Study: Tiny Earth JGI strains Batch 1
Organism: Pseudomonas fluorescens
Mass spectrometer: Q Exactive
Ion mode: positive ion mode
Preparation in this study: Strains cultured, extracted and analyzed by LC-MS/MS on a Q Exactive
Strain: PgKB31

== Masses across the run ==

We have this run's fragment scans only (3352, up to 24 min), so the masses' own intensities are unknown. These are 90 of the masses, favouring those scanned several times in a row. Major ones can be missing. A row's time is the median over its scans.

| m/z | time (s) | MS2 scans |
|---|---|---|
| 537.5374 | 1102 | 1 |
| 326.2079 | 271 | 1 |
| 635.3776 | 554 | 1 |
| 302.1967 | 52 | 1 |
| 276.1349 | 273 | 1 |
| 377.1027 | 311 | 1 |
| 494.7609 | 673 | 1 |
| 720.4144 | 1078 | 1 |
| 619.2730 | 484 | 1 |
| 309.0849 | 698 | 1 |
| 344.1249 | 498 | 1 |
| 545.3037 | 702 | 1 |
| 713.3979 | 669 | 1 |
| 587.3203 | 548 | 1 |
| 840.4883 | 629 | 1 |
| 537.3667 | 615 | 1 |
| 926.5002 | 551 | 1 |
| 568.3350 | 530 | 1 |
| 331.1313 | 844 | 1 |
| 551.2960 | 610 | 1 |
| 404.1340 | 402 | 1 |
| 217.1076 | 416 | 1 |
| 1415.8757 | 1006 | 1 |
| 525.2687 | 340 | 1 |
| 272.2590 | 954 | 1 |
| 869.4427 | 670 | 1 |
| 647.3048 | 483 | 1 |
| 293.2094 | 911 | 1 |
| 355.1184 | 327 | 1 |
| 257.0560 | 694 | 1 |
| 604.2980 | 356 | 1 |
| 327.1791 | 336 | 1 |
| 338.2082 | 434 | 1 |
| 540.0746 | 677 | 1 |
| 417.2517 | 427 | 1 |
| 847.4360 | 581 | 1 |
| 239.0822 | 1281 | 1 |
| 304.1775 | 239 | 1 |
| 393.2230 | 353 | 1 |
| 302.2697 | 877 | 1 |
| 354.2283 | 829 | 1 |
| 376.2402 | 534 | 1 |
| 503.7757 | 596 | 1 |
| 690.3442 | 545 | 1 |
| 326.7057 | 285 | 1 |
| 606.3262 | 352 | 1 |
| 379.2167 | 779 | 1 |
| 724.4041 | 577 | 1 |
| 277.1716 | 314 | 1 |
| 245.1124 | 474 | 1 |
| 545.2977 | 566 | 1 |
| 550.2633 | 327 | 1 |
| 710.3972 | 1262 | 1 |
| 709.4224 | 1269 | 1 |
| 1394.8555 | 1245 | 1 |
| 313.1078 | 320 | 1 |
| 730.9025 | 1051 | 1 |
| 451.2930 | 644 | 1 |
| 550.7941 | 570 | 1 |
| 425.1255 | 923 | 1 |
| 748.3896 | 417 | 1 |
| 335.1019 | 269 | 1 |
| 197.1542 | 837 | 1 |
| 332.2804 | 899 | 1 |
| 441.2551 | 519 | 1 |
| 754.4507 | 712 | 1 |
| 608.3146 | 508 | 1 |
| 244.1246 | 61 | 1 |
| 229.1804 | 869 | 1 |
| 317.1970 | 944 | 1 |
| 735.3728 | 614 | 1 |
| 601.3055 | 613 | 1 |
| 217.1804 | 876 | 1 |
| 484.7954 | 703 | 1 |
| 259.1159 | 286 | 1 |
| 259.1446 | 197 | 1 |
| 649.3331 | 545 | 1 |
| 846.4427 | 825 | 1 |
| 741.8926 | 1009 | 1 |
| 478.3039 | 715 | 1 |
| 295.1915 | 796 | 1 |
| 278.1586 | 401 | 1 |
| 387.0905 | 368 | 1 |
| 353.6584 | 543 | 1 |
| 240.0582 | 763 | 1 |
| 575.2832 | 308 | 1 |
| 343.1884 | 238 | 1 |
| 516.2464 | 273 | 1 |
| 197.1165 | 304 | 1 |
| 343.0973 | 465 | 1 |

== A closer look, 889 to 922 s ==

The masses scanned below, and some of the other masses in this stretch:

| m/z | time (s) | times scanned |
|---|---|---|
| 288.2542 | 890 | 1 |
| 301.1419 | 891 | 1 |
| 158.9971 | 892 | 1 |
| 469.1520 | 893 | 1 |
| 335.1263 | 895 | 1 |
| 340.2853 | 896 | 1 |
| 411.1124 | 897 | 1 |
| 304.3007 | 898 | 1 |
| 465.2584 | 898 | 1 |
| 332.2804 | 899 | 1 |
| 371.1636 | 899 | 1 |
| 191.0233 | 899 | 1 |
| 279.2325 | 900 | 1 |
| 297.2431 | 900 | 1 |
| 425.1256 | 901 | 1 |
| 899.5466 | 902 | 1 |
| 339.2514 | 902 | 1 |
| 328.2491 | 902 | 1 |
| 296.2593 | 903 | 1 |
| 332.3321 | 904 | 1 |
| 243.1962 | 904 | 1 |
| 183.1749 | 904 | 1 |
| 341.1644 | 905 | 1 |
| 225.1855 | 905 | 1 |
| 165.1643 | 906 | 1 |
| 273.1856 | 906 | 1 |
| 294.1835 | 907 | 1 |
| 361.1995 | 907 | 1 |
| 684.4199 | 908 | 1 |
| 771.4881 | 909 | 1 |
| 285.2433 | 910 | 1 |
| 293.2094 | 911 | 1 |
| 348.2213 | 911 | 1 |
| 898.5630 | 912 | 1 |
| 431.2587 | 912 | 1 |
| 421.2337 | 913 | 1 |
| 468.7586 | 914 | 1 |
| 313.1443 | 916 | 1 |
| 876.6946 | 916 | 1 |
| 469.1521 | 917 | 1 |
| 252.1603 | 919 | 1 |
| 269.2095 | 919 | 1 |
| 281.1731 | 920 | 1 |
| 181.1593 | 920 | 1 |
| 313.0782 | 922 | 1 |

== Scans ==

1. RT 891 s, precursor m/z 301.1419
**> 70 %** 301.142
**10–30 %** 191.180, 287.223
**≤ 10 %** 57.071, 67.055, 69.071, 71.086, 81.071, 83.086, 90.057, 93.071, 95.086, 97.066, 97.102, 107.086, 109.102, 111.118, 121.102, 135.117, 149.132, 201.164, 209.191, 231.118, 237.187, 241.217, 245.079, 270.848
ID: Ion formula probably C16H22NaO4+. This scan alone may not settle the call.
Peaks: 57.071 = C4H9+; 67.055 = C5H7+; 69.071 = C5H9+; 71.086 = C5H11+; 81.071 = C6H9+; 83.086 = C6H11+; 93.071 = C7H9+; 95.086 = C7H11+; 97.066 = C6H9O+; 97.102 = C7H13+; 107.086 = C8H11+; 109.102 = C8H13+; 111.118 = C8H15+; 121.102 = C9H13+; 135.117 = C10H15+; 149.132 = C11H17+; 245.079 = C12H14NaO4+; 301.142 = C16H22NaO4+ precursor

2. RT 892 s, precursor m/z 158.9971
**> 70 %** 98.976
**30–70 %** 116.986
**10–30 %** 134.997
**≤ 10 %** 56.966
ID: Likely inorganic or metal-containing ion.

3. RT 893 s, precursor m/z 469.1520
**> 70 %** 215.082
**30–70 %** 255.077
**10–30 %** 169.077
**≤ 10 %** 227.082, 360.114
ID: Ion C26H21N4O5+, likely [M+H]+ of C26H20N4O5; structure open.
Peaks: 169.077 = C11H9N2+; 215.082 = C12H11N2O2+; 227.082 = C13H11N2O2+; 255.077 = C14H11N2O3+

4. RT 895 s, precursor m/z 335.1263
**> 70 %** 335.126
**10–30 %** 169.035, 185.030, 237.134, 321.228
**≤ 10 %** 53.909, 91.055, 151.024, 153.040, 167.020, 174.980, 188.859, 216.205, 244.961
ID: Composition C19H20NaO4+; not identified further. Another ion of the same compound would help confirm this.

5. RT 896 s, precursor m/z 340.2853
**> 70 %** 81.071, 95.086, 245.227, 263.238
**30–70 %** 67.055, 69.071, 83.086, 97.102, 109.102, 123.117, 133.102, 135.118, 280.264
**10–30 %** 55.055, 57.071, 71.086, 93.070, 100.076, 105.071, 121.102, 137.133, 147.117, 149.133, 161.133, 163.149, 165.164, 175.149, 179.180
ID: Composition C20H38NO3+; not identified further.
Peaks: 55.055 = C4H7+; 57.071 = C4H9+; 67.055 = C5H7+; 69.071 = C5H9+; 71.086 = C5H11+; 81.071 = C6H9+; 83.086 = C6H11+; 93.070 = C7H9+; 95.086 = C7H11+; 97.102 = C7H13+; 100.076 = C5H10NO+; 105.071 = C8H9+; 109.102 = C8H13+; 121.102 = C9H13+; 123.117 = C9H15+; 133.102 = C10H13+; 135.118 = C10H15+; 137.133 = C10H17+; 147.117 = C11H15+; 149.133 = C11H17+; 161.133 = C12H17+; 163.149 = C12H19+; 165.164 = C12H21+; 175.149 = C13H19+; 179.180 = C13H23+; 245.227 = C18H29+; 263.238 = C18H31O+; 280.264 = C18H34NO+

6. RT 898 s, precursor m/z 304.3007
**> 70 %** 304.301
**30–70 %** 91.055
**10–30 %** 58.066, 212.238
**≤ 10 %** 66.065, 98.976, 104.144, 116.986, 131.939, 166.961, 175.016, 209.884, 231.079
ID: [M]+ of C21H38N; a weak lead is Benzododecinium, CCCCCCCCCCCC[N+](C)(C)Cc1ccccc1 or something close to it. This scan alone may not settle the call.
Structure candidates for C21H38N [M]+, most likely first: Benzododecinium, CCCCCCCCCCCC[N+](C)(C)Cc1ccccc1 0.30; something else 0.70
Peaks: 58.066 = C3H8N+; 91.055 = C7H7+; 212.238 = C14H30N+; 304.301 = C21H38N+ precursor

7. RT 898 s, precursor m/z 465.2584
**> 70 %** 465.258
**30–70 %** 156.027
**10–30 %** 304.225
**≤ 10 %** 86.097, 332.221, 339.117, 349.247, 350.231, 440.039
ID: Ion formula probably C22H38N2NaO7+.
Peaks: 86.097 = C5H12N+; 156.027 = C4H7NNaO4+; 304.225 = C17H31NNaO2+; 332.221 = C18H31NNaO3+; 350.231 = C18H33NNaO4+; 465.258 = C22H38N2NaO7+ precursor

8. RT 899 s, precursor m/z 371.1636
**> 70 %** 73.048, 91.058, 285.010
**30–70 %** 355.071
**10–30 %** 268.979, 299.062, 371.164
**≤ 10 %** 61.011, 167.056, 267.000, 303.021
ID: Likely siloxane background ion.

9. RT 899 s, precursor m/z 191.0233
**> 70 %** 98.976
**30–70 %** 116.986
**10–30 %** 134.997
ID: Probably not a sample metabolite as such: calcium adduct ion, CaC5H11O5+.

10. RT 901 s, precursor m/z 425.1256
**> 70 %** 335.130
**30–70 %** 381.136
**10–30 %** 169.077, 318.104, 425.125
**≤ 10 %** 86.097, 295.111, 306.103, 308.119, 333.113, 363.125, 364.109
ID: Ion formula probably C24H17N4O4+.
Structure candidates for C24H16N4O4 [M+H]+, most likely first: O=C(O)c1ccc2c(n1)-c1nc3nc4c(cc3cc1CC2)CCc1ccc(C(=O)O)nc1-4 0.06; 2-(23,24-dihydroporphyrin-5-ylmethylidene)propanedioic acid, O=C(O)C(=Cc1c2nc(cc3ccc(cc4ccc(cc5nc1C=C5)[nH]4)[nH]3)C=C2)C(=O)O 0.05; O=C(O)C1=Cc2c([nH]c3ccccc23)C(c2nc(C(=O)O)cc3c2[nH]c2ccccc23)N1 (in silico) 0.04; something else 0.85
Peaks: 169.077 = C11H9N2+; 318.104 = C22H12N3+; 335.130 = C22H15N4+; 363.125 = C23H15N4O+; 381.136 = C23H17N4O2+; 425.125 = C24H17N4O4+ precursor

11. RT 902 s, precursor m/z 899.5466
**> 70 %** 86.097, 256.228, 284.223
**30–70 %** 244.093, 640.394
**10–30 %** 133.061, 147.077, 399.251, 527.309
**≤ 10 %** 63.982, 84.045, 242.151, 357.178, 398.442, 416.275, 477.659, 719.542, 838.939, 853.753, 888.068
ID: Low-mass fragments fit 147.077 C5H11N2O3+, 86.097 C5H12N+. Often a marker: 86.097 (leucine or isoleucine immonium); isomers are possible. Formula: undetermined. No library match.

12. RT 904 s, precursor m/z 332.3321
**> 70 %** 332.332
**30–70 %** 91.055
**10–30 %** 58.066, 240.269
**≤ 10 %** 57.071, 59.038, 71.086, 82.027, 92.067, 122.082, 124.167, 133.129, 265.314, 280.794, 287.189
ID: Benzyl-dimethyl-tetradecylammonium, CCCCCCCCCCCCCC[N+](C)(C)Cc1ccccc1 or a close isomer (C23H42N, [M]+).
Peaks: 57.071 = C4H9+; 58.066 = C3H8N+; 71.086 = C5H11+; 91.055 = C7H7+; 240.269 = C16H34N+; 332.332 = C23H42N+ precursor

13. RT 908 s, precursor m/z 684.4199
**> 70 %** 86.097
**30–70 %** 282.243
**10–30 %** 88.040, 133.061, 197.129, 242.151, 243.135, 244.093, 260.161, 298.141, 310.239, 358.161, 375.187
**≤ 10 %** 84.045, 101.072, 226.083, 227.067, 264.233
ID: Low-mass fragments fit 88.040 C3H6NO2+, 86.097 C5H12N+. Often a marker: 86.097 (leucine or isoleucine immonium); isomers are possible. Formula: undetermined. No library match.

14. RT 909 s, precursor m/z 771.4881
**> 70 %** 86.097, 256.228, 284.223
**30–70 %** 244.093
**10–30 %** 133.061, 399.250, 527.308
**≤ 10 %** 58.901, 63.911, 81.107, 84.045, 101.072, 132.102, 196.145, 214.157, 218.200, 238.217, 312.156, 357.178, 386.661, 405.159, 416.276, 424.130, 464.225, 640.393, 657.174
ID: Low-mass fragments fit 101.072 C4H9N2O+, 86.097 C5H12N+. Often a marker: 86.097 (leucine or isoleucine immonium); isomers are possible. Formula: undetermined. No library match.

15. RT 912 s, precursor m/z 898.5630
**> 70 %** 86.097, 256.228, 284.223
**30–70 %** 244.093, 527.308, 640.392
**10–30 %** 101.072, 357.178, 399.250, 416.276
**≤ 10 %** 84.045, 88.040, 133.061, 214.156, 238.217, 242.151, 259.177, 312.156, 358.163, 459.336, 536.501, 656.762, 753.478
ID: Low-mass fragments fit 101.072 C4H9N2O+, 86.097 C5H12N+. Often a marker: 86.097 (leucine or isoleucine immonium); isomers are possible. Formula: undetermined. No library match.

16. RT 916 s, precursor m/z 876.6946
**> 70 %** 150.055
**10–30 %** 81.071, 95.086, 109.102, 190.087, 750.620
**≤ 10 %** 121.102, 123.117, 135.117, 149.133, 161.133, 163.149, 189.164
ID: Ion C52H94NO9+, likely [M+H]+ of C52H93NO9; structure open.
Structure candidates for C52H93NO9 [M+H]+, most likely first: Pseudomonol, CC(=CCc1cc(C(=O)O)ccc1N)CCC=C(C)CCCC(C)(O)CCCC(C)(O)CCCC(C)(O)CCCC(C)(O)CCCC(C)(O)CCCC(C)(O)CCCC(C)(C)O 0.44; something else 0.56
Peaks: 81.071 = C6H9+; 95.086 = C7H11+; 109.102 = C8H13+; 121.102 = C9H13+; 149.133 = C11H17+; 150.055 = C8H8NO2+; 163.149 = C12H19+; 190.087 = C11H12NO2+; 750.620 = C49H82O5+•

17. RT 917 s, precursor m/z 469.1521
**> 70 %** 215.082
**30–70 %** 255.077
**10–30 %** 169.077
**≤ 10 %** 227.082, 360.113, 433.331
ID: Ion C26H21N4O5+, likely [M+H]+ of C26H20N4O5; structure open.
Peaks: 169.077 = C11H9N2+; 215.082 = C12H11N2O2+; 227.082 = C13H11N2O2+; 255.077 = C14H11N2O3+

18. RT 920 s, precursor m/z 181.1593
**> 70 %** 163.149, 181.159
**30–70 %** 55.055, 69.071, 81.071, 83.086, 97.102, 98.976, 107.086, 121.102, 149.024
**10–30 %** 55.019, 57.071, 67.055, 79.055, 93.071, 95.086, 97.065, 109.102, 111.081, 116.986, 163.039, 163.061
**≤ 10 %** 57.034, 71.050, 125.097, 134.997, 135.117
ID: Ion C12H21O+, likely [M+H-H2O]+ of C12H22O2; structure open.
Peaks: 55.019 = C3H3O+; 55.055 = C4H7+; 57.034 = C3H5O+; 57.071 = C4H9+; 67.055 = C5H7+; 69.071 = C5H9+; 71.050 = C4H7O+; 79.055 = C6H7+; 81.071 = C6H9+; 83.086 = C6H11+; 93.071 = C7H9+; 95.086 = C7H11+; 97.065 = C6H9O+; 97.102 = C7H13+; 107.086 = C8H11+; 109.102 = C8H13+; 111.081 = C7H11O+; 121.102 = C9H13+; 125.097 = C8H13O+; 135.117 = C10H15+; 163.149 = C12H19+; 181.159 = C12H21O+ precursor

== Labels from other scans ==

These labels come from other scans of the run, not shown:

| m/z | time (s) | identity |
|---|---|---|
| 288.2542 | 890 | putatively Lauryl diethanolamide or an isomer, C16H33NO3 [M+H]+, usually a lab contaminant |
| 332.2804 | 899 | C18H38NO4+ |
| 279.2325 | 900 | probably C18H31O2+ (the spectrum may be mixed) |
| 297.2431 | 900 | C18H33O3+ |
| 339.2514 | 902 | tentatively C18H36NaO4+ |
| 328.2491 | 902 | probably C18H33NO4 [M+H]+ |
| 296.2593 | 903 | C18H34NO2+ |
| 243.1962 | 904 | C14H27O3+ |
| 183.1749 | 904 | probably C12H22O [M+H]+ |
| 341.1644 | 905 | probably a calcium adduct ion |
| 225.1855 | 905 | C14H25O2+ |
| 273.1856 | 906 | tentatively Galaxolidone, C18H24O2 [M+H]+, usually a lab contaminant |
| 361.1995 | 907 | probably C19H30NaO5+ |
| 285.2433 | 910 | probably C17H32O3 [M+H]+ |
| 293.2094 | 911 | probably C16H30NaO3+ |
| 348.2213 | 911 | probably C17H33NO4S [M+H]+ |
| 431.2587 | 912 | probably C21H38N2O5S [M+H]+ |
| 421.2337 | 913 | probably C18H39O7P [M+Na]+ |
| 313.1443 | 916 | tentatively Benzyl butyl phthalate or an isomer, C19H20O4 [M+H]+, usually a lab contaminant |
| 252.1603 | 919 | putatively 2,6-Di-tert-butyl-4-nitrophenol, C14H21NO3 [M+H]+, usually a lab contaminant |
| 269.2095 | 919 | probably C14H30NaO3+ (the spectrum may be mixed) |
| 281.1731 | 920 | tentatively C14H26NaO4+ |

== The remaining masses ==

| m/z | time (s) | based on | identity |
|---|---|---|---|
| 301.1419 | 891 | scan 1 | tentatively C16H22NaO4+ |
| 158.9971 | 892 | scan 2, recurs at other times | probably an inorganic or metal-containing ion (perhaps background, or a peak's tail) |
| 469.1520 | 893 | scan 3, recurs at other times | probably C26H20N4O5 [M+H]+ (perhaps background, or a peak's tail) |
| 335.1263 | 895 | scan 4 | probably C19H20NaO4+ |
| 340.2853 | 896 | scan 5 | C20H38NO3+ |
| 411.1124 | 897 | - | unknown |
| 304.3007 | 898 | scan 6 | tentatively Benzododecinium or an isomer, C21H38N [M]+, usually a lab contaminant |
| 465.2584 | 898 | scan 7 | tentatively C22H38N2NaO7+ |
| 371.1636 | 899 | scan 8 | probably a siloxane background ion |
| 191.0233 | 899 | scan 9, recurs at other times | probably a calcium adduct ion (perhaps background, or a peak's tail) |
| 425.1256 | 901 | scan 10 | tentatively C24H17N4O4+ |
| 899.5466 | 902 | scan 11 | unknown |
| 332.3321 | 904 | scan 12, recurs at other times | Benzyl-dimethyl-tetradecylammonium or an isomer, C23H42N [M]+, usually a lab contaminant (perhaps background, or a peak's tail) |
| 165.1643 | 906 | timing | probably [M+H-H2O]+ of the molecule that gives 183.1749 (C12H22O) |
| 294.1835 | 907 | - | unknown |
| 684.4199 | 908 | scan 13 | unknown |
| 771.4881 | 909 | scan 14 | unknown |
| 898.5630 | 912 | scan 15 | unknown |
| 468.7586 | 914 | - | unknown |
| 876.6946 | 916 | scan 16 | probably C52H93NO9 [M+H]+ |
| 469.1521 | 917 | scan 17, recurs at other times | probably C26H20N4O5 [M+H]+ (perhaps background, or a peak's tail) |
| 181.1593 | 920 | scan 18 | probably C12H22O2 [M+H-H2O]+ |
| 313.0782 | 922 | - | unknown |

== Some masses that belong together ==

- At 904 s, 2 masses probably come from one molecule, C12H22O: 183.1749 [M+H]+ and 165.1643 [M+H-H2O]+.